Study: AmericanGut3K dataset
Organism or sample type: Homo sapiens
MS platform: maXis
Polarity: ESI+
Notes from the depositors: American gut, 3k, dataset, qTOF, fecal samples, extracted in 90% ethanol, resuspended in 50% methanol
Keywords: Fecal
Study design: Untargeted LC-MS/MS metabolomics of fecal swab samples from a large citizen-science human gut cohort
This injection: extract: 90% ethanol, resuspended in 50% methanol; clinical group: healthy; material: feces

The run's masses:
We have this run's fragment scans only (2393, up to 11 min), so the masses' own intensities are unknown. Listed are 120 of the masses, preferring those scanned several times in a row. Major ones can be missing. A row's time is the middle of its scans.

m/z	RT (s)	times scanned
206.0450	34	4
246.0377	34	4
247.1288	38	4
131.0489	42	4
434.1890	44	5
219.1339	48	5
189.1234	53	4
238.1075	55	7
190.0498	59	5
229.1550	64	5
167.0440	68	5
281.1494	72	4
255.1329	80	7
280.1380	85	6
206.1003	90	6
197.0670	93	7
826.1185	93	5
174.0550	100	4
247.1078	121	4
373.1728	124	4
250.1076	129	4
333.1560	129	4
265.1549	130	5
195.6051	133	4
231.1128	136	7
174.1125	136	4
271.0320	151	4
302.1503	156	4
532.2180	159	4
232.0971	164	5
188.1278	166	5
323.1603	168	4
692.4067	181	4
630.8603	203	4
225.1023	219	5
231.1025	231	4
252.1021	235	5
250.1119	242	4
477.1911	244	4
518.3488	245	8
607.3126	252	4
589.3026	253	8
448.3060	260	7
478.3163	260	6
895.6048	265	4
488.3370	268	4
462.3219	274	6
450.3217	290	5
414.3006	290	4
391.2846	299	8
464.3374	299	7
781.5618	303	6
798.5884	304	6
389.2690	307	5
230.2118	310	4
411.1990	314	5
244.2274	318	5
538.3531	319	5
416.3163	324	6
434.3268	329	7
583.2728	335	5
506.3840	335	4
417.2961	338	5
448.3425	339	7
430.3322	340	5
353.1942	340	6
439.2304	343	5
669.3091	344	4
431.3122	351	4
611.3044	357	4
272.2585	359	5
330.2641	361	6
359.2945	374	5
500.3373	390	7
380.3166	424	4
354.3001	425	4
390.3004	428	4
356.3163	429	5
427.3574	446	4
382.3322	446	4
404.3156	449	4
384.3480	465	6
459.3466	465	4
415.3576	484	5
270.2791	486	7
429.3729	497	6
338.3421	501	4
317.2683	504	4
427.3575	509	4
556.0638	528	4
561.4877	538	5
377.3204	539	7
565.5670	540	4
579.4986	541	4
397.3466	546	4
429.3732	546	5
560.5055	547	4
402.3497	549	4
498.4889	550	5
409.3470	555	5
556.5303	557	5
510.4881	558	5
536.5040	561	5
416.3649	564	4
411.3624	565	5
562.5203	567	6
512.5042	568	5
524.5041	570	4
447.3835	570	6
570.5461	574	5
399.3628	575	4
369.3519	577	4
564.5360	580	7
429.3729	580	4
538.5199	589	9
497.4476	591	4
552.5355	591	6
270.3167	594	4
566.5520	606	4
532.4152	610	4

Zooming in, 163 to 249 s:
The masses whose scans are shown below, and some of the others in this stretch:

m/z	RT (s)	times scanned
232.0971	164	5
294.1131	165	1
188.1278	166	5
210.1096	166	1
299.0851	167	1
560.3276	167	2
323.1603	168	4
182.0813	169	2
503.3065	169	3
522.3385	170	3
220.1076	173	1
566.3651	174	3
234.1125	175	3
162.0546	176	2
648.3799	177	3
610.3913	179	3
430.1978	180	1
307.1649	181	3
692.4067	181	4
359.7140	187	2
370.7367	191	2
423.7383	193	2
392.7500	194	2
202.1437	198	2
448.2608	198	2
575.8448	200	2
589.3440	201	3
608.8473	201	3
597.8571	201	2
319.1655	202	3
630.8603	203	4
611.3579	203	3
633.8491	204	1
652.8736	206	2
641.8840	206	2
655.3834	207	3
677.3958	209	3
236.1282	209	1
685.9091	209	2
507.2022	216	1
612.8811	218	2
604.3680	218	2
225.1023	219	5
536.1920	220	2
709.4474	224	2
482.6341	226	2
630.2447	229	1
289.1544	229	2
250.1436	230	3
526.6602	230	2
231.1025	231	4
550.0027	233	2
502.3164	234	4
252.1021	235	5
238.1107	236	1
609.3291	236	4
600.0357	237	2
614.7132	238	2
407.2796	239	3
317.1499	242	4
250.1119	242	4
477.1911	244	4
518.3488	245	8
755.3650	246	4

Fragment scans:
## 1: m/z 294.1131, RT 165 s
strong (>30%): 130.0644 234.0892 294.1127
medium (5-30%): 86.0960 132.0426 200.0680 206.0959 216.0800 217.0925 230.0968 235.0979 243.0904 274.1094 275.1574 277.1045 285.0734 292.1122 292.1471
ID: Losses from the precursor: CH2O2 + H2O to 230.0968. By mass alone: 130.0644 C9H8N+, 86.0960 C5H12N+.

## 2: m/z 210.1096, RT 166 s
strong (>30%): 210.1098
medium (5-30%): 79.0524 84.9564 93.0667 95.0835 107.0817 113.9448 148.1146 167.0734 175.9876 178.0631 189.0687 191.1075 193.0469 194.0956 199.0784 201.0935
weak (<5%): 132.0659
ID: Ion formula C9H17NNaO3+; adduct and structure open. Another ion of the same compound would help confirm this.

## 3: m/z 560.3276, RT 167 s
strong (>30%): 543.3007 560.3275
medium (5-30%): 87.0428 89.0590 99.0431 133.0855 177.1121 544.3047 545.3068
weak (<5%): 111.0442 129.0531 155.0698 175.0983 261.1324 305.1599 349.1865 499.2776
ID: Likely formula C24H46O13 ([M+NH4]+, ion C24H50NO13+).
Peak assignments: m/z 89.0590 C4H9O2+; m/z 99.0431 C5H7O2+; m/z 111.0442 C6H7O2+; m/z 133.0855 C6H13O3+; m/z 155.0698 C8H11O3+; m/z 177.1121 C8H17O4+; m/z 261.1324 C12H21O6+; m/z 543.3007 C24H47O13+ loss of NH3; m/z 560.3275 C24H50NO13+ precursor

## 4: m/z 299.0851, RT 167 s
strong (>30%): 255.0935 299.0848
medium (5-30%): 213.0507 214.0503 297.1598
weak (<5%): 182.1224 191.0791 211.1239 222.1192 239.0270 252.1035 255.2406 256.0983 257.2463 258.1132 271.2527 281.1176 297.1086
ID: Tentative composition C16H15N2O2S+. A better scan would help confirm this.

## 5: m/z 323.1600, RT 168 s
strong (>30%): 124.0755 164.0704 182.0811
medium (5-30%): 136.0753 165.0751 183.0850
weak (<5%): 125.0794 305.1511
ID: Tentative composition C16H23N2O5+.
Peak assignments: m/z 124.0755 C7H10NO+; m/z 136.0753 C8H10NO+; m/z 164.0704 C9H10NO2+; m/z 182.0811 C9H12NO3+

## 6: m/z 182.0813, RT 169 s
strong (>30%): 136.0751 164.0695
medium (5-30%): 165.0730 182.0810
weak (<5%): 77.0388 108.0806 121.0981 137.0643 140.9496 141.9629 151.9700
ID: Likely formula C9H11NO3 ([M+H]+, ion C9H12NO3+).
Peak assignments: m/z 136.0751 C8H10NO+ loss of CH2O2; m/z 164.0695 C9H10NO2+ loss of H2O; m/z 182.0810 C9H12NO3+ precursor

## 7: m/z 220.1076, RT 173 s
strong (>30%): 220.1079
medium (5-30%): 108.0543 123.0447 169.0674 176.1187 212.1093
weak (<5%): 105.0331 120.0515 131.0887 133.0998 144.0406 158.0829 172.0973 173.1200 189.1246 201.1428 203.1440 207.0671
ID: Unassigned.

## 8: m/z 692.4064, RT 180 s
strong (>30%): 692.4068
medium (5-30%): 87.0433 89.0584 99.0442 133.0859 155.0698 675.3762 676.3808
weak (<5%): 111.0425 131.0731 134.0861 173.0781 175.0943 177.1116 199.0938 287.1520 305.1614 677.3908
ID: Likely formula C30H58O16 ([M+NH4]+, ion C30H62NO16+).
Peak assignments: m/z 87.0433 C4H7O2+; m/z 99.0442 C5H7O2+; m/z 133.0859 C6H13O3+; m/z 155.0698 C8H11O3+; m/z 177.1116 C8H17O4+; m/z 675.3762 C30H59O16+ loss of NH3; m/z 692.4068 C30H62NO16+ precursor
Structure candidates for C30H58O16 [M+NH4]+, most likely first: OCCOCCOCCOCCOCCOCCOC1COC2C(OCCOCCOCCOCCOCCOCCO)COC12 (in silico): 8%; O=C(O)CCCCC(=O)OCCOCCOCCOCCOCCOCCOCCOCCOCCOCCOCCOCCO: 4%; O=C(CCCCC(=O)OCCOCCOCCOCCOCCOCCO)OCCOCCOCCOCCOCCOCCO (in silico): 3%; none of these: 85%

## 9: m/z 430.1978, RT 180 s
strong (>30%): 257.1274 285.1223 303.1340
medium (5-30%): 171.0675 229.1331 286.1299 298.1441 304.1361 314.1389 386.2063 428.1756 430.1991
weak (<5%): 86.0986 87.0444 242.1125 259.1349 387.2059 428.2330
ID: Candidate ion formulas, none certain: C22H28N3O6+, score 0.30.

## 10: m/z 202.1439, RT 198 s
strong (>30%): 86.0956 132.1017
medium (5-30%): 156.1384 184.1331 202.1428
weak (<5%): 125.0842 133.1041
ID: Likely formula C10H19NO3 ([M+H]+, ion C10H20NO3+). Likely class: Carboxylic acids and derivatives.
Peak assignments: m/z 86.0956 C5H12N+; m/z 132.1017 C6H14NO2+ loss of C4H6O; m/z 156.1384 C9H18NO+ loss of CH2O2; m/z 184.1331 C10H18NO2+ loss of H2O; m/z 202.1428 C10H20NO3+ precursor
Structure candidates for C10H19NO3 [M+H]+, most likely first: 3-methyl-2-(2-methylpropanoylamino)pentanoic acid, CCC(C)C(NC(=O)C(C)C)C(=O)O: 6%; C4:0 N-Acyl Leucine, CCCC(=O)NC(CC(C)C)C(=O)O: 4%; none of these: 90%

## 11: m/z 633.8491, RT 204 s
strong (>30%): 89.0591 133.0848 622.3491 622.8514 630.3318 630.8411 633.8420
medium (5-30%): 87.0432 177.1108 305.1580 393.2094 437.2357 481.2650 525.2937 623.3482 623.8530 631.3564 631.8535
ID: By mass alone: 89.0591 C4H9O2+.

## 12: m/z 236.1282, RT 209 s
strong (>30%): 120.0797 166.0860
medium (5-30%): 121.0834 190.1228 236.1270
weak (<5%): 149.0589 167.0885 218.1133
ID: Tentative composition C13H18NO3+. Likely class: Carboxylic acids and derivatives.
Peak assignments: m/z 120.0797 C8H10N+; m/z 149.0589 C9H9O2+ loss of C4H9NO; m/z 166.0860 C9H12NO2+ loss of C4H6O; m/z 190.1228 C12H16NO+ loss of CH2O2; m/z 236.1270 C13H18NO3+ precursor
Structure candidates for C13H17NO3 [M+H]+, most likely first: 2-(2-methylpropanoylamino)-3-phenylpropanoic acid, CC(C)C(=O)NC(Cc1ccccc1)C(=O)O: 29%; Phe-C4:0, CCCC(=O)NC(Cc1ccccc1)C(=O)O: 16%; none of these: 55%

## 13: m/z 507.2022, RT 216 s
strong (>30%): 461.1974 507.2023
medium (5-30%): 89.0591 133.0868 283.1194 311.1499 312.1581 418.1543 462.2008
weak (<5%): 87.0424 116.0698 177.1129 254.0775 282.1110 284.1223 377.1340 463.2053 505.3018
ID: Likely formula C22H30N6O6S ([M+H]+, ion C22H31N6O6S+).

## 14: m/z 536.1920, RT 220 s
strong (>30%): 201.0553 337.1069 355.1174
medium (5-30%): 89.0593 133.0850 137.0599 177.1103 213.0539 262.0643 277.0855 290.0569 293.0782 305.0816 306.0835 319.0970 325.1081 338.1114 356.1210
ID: Tentative composition C29H30NO9+.
Peak assignments: m/z 89.0593 C4H9O2+; m/z 133.0850 C6H13O3+; m/z 137.0599 C8H9O2+; m/z 213.0539 C13H9O3+; m/z 277.0855 C18H13O3+; m/z 290.0569 C18H10O4+•; m/z 325.1081 C22H15NO2+•; m/z 337.1069 C20H17O5+; m/z 355.1174 C20H19O6+

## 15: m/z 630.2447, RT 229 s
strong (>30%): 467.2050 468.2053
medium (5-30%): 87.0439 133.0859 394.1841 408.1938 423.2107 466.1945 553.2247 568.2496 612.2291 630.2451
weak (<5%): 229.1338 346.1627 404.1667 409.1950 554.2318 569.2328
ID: By mass alone: 133.0859 C6H13O3+, 87.0439 C4H7O2+.

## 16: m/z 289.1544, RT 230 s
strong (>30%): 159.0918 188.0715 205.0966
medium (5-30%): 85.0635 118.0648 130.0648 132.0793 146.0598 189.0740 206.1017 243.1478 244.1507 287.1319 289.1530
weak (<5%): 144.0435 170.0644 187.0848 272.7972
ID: By mass alone: 159.0918 C10H11N2+, 130.0648 C9H8N+, 118.0648 C8H8N+.

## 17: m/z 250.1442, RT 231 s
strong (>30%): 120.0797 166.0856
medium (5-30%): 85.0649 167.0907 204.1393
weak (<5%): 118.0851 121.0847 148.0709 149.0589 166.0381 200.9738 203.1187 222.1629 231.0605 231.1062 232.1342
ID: Ion formula C14H20NO3+; adduct and structure open. Likely class: Carboxylic acids and derivatives. A better scan would help confirm this.
Peak assignments: m/z 85.0649 C5H9O+; m/z 120.0797 C8H10N+; m/z 149.0589 C9H9O2+; m/z 166.0856 C9H12NO2+ loss of C5H8O

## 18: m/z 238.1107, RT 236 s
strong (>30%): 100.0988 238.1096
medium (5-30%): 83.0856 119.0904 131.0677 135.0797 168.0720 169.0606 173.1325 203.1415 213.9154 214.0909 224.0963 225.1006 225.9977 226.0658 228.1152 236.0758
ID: By mass alone: 173.1325 C13H17+, 83.0856 C6H11+.

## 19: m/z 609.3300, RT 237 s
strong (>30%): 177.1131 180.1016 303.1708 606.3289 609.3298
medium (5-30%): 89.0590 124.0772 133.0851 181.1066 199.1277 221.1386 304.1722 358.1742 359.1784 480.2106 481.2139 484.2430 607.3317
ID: Likely formula C33H44N4O7 ([M+H]+, ion C33H45N4O7+).
Peak assignments: m/z 180.1016 C10H14NO2+; m/z 358.1742 C19H24N3O4+; m/z 480.2106 C26H30N3O6+; m/z 484.2430 C26H34N3O6+; m/z 609.3298 C33H45N4O7+ precursor

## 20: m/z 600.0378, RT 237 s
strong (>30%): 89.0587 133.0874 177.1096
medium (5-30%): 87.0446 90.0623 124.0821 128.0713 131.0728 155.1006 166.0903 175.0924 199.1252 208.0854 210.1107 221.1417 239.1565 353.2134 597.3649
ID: Unassigned.

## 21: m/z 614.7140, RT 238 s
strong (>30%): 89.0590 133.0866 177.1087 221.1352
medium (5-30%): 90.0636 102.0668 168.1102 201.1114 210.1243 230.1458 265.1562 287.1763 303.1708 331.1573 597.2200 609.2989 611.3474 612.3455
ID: By mass alone: 89.0590 C4H9O2+.

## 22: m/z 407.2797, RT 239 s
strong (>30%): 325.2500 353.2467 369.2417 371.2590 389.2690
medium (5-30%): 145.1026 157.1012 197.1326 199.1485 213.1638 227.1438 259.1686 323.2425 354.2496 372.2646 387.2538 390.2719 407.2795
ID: [M+H]+ of C24H38O5; best candidate, uncertain: 3-alpha-7-beta-12-keto, CC(CCC(=O)O)C1CCC2C3C(O)CC4CC(O)CCC4(C)C3CC(=O)C12C.

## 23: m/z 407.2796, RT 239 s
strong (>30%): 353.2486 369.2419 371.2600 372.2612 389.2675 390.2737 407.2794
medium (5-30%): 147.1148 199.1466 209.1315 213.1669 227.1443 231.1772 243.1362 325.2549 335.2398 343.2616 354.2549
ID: Ion formula C24H39O5+; adduct and structure open. A better scan would help confirm this.

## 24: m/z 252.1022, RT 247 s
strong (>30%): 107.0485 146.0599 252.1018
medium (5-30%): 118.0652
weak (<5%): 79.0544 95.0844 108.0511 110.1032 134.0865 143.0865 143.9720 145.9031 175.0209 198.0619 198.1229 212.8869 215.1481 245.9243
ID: Likely formula C16H13NO2 ([M+H]+, ion C16H14NO2+).
Peak assignments: m/z 107.0485 C7H7O+; m/z 118.0652 C8H8N+; m/z 146.0599 C9H8NO+; m/z 252.1018 C16H14NO2+ precursor
Structure candidates for C16H13NO2 [M+H]+, most likely first: 1-[(4-hydroxyphenyl)methyl]indole-3-carbaldehyde, O=Cc1cn(Cc2ccc(O)cc2)c2ccccc12: 18%; none of these: 82%

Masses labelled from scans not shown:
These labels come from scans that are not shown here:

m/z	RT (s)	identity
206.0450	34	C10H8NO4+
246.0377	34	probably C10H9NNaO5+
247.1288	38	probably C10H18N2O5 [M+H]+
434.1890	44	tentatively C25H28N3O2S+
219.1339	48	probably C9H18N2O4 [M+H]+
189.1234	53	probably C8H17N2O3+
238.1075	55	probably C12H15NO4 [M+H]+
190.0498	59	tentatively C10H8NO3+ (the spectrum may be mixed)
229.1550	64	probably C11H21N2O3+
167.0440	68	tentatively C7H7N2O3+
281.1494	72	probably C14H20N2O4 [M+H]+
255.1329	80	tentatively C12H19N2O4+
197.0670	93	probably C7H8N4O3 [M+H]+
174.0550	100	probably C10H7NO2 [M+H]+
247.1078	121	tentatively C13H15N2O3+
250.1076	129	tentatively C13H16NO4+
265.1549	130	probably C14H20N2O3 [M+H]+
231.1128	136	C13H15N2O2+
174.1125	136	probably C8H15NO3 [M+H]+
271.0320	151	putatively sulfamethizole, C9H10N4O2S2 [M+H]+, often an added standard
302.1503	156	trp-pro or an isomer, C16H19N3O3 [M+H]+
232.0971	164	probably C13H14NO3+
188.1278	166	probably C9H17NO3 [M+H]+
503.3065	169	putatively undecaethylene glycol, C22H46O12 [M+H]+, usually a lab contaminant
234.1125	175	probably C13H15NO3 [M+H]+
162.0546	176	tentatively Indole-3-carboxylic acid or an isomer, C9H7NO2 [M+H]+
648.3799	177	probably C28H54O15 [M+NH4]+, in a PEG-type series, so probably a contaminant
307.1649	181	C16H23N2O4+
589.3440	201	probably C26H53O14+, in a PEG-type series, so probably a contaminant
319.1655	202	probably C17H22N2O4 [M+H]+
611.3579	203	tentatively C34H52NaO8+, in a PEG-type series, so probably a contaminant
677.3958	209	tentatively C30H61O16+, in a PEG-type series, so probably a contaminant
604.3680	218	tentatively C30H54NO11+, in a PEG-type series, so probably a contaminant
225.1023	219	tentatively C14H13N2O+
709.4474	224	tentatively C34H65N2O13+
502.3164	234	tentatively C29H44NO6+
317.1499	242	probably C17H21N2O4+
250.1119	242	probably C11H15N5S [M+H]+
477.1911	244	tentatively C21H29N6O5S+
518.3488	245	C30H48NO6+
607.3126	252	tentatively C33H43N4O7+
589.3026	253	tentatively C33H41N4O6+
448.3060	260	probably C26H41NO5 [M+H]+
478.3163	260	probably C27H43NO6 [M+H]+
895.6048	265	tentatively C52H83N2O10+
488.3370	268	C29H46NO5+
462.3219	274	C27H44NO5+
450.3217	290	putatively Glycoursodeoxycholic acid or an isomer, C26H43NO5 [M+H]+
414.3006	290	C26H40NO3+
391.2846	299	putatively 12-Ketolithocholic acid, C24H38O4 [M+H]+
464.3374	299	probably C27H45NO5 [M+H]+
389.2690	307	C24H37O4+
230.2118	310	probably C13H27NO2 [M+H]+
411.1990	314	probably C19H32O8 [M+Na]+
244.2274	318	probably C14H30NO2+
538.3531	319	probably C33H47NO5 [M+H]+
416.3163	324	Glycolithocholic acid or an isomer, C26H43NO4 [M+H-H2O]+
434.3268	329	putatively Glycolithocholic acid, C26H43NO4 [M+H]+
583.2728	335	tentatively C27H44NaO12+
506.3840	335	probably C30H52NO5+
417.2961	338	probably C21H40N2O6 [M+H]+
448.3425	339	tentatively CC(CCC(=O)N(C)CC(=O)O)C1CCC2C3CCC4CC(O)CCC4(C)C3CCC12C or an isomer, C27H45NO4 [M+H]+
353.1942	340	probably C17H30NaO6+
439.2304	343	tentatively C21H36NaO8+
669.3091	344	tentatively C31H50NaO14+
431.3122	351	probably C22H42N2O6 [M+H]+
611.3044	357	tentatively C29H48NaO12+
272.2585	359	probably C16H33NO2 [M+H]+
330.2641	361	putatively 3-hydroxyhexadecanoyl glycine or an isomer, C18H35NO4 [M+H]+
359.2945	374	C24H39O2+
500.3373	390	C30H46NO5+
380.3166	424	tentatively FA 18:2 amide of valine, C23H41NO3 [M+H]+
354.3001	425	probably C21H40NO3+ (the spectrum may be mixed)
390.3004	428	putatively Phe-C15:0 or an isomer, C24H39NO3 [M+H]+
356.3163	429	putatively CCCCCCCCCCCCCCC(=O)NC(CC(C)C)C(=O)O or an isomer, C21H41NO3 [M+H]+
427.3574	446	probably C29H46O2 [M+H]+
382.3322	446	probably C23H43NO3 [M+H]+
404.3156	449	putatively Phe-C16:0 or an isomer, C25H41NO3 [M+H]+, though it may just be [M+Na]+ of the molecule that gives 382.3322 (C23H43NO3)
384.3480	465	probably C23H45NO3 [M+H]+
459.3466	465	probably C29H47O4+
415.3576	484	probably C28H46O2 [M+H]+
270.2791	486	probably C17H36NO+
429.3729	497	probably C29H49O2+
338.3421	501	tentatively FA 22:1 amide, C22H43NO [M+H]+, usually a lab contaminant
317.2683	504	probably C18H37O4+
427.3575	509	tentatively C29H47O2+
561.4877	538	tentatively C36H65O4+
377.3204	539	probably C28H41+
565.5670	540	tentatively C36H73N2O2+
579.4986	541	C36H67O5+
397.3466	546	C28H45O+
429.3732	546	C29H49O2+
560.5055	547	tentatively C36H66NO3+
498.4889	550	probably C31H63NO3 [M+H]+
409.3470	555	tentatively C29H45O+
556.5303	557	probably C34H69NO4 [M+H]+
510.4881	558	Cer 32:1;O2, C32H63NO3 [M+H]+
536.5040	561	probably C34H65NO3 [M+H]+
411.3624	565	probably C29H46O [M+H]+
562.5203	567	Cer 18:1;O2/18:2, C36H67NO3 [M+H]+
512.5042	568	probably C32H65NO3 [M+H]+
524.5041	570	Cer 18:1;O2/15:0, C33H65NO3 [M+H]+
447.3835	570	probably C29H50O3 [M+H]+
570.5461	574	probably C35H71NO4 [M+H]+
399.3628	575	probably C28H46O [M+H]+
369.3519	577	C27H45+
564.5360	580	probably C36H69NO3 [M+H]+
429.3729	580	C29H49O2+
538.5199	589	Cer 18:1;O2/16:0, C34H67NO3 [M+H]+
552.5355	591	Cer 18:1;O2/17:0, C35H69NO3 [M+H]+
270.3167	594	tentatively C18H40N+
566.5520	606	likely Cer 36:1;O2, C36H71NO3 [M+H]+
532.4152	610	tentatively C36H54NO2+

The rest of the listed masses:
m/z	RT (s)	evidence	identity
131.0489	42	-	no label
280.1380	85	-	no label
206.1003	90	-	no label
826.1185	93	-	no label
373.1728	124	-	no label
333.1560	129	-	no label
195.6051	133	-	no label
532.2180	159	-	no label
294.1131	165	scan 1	no label
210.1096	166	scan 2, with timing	probably [M+Na]+ of the molecule that gives 188.1278 (C9H17NO3)
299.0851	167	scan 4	tentatively C16H15N2O2S+
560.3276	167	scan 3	probably C24H46O13 [M+NH4]+, in a PEG-type series, so probably a contaminant
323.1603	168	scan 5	tentatively C16H23N2O5+
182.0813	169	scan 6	probably C9H11NO3 [M+H]+
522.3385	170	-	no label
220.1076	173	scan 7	no label
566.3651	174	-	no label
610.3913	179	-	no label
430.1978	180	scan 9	no label
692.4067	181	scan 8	probably C30H58O16 [M+NH4]+, in a PEG-type series, so probably a contaminant
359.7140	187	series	likely an ethoxylated polymer, one of a series 44.026 Da apart in neutral mass
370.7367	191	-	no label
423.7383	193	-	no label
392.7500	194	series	likely an ethoxylated polymer, one of a series 44.026 Da apart in neutral mass
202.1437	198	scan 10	probably C10H19NO3 [M+H]+
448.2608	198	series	likely an ethoxylated polymer, one of a series 44.026 Da apart in neutral mass
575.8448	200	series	likely an ethoxylated polymer, one of a series 44.026 Da apart in neutral mass
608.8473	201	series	likely an ethoxylated polymer, one of a series 44.026 Da apart in neutral mass
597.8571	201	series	likely an ethoxylated polymer, one of a series 44.026 Da apart in neutral mass
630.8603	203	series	likely an ethoxylated polymer, one of a series 44.026 Da apart in neutral mass
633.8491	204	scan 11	no label
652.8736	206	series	likely an ethoxylated polymer, one of a series 44.026 Da apart in neutral mass
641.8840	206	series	likely an ethoxylated polymer, one of a series 44.026 Da apart in neutral mass
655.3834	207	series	likely an ethoxylated polymer, one of a series 44.026 Da apart in neutral mass
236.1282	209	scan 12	tentatively C13H18NO3+
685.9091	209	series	likely an ethoxylated polymer, one of a series 44.026 Da apart in neutral mass
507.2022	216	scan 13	probably C22H30N6O6S [M+H]+
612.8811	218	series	likely an ethoxylated polymer, one of a series 44.026 Da apart in neutral mass
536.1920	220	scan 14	tentatively C29H30NO9+
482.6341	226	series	likely an ethoxylated polymer, one of a series 44.026 Da apart in neutral mass
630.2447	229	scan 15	no label
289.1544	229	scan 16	no label
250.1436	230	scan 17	probably C14H20NO3+
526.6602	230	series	likely an ethoxylated polymer, one of a series 44.026 Da apart in neutral mass
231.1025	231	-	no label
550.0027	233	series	likely an ethoxylated polymer, one of a series 44.026 Da apart in neutral mass
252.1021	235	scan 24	probably C16H13NO2 [M+H]+
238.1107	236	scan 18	no label
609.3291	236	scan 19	probably C33H44N4O7 [M+H]+
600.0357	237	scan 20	no label
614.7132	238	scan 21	no label
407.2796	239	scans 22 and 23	tentatively 3-alpha-7-beta-12-keto, C24H38O5 [M+H]+
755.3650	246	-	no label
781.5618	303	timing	probably [2M+H]+ of the molecule that gives 391.2846 (putatively 12-Ketolithocholic acid)
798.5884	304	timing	probably [2M+NH4]+ of the molecule that gives 391.2846 (putatively 12-Ketolithocholic acid)
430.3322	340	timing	probably [M+H-H2O]+ of the molecule that gives 448.3425 (C27H45NO4)
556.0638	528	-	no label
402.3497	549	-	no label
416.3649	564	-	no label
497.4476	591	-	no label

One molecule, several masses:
- At 166 s, 2 masses probably come from one molecule, C9H17NO3: 188.1278 [M+H]+ and 210.1096 [M+Na]+.
- At 299 s, 3 masses probably come from one molecule, putatively 12-Ketolithocholic acid (C24H38O4): 391.2846 [M+H]+, 781.5618 [2M+H]+ and 798.5884 [2M+NH4]+.
- At 339 s, 2 masses probably come from one molecule, tentatively CC(CCC(=O)N(C)CC(=O)O)C1CCC2C3CCC4CC(O)CCC4(C)C3CCC12C or an isomer (C27H45NO4): 448.3425 [M+H]+ and 430.3322 [M+H-H2O]+.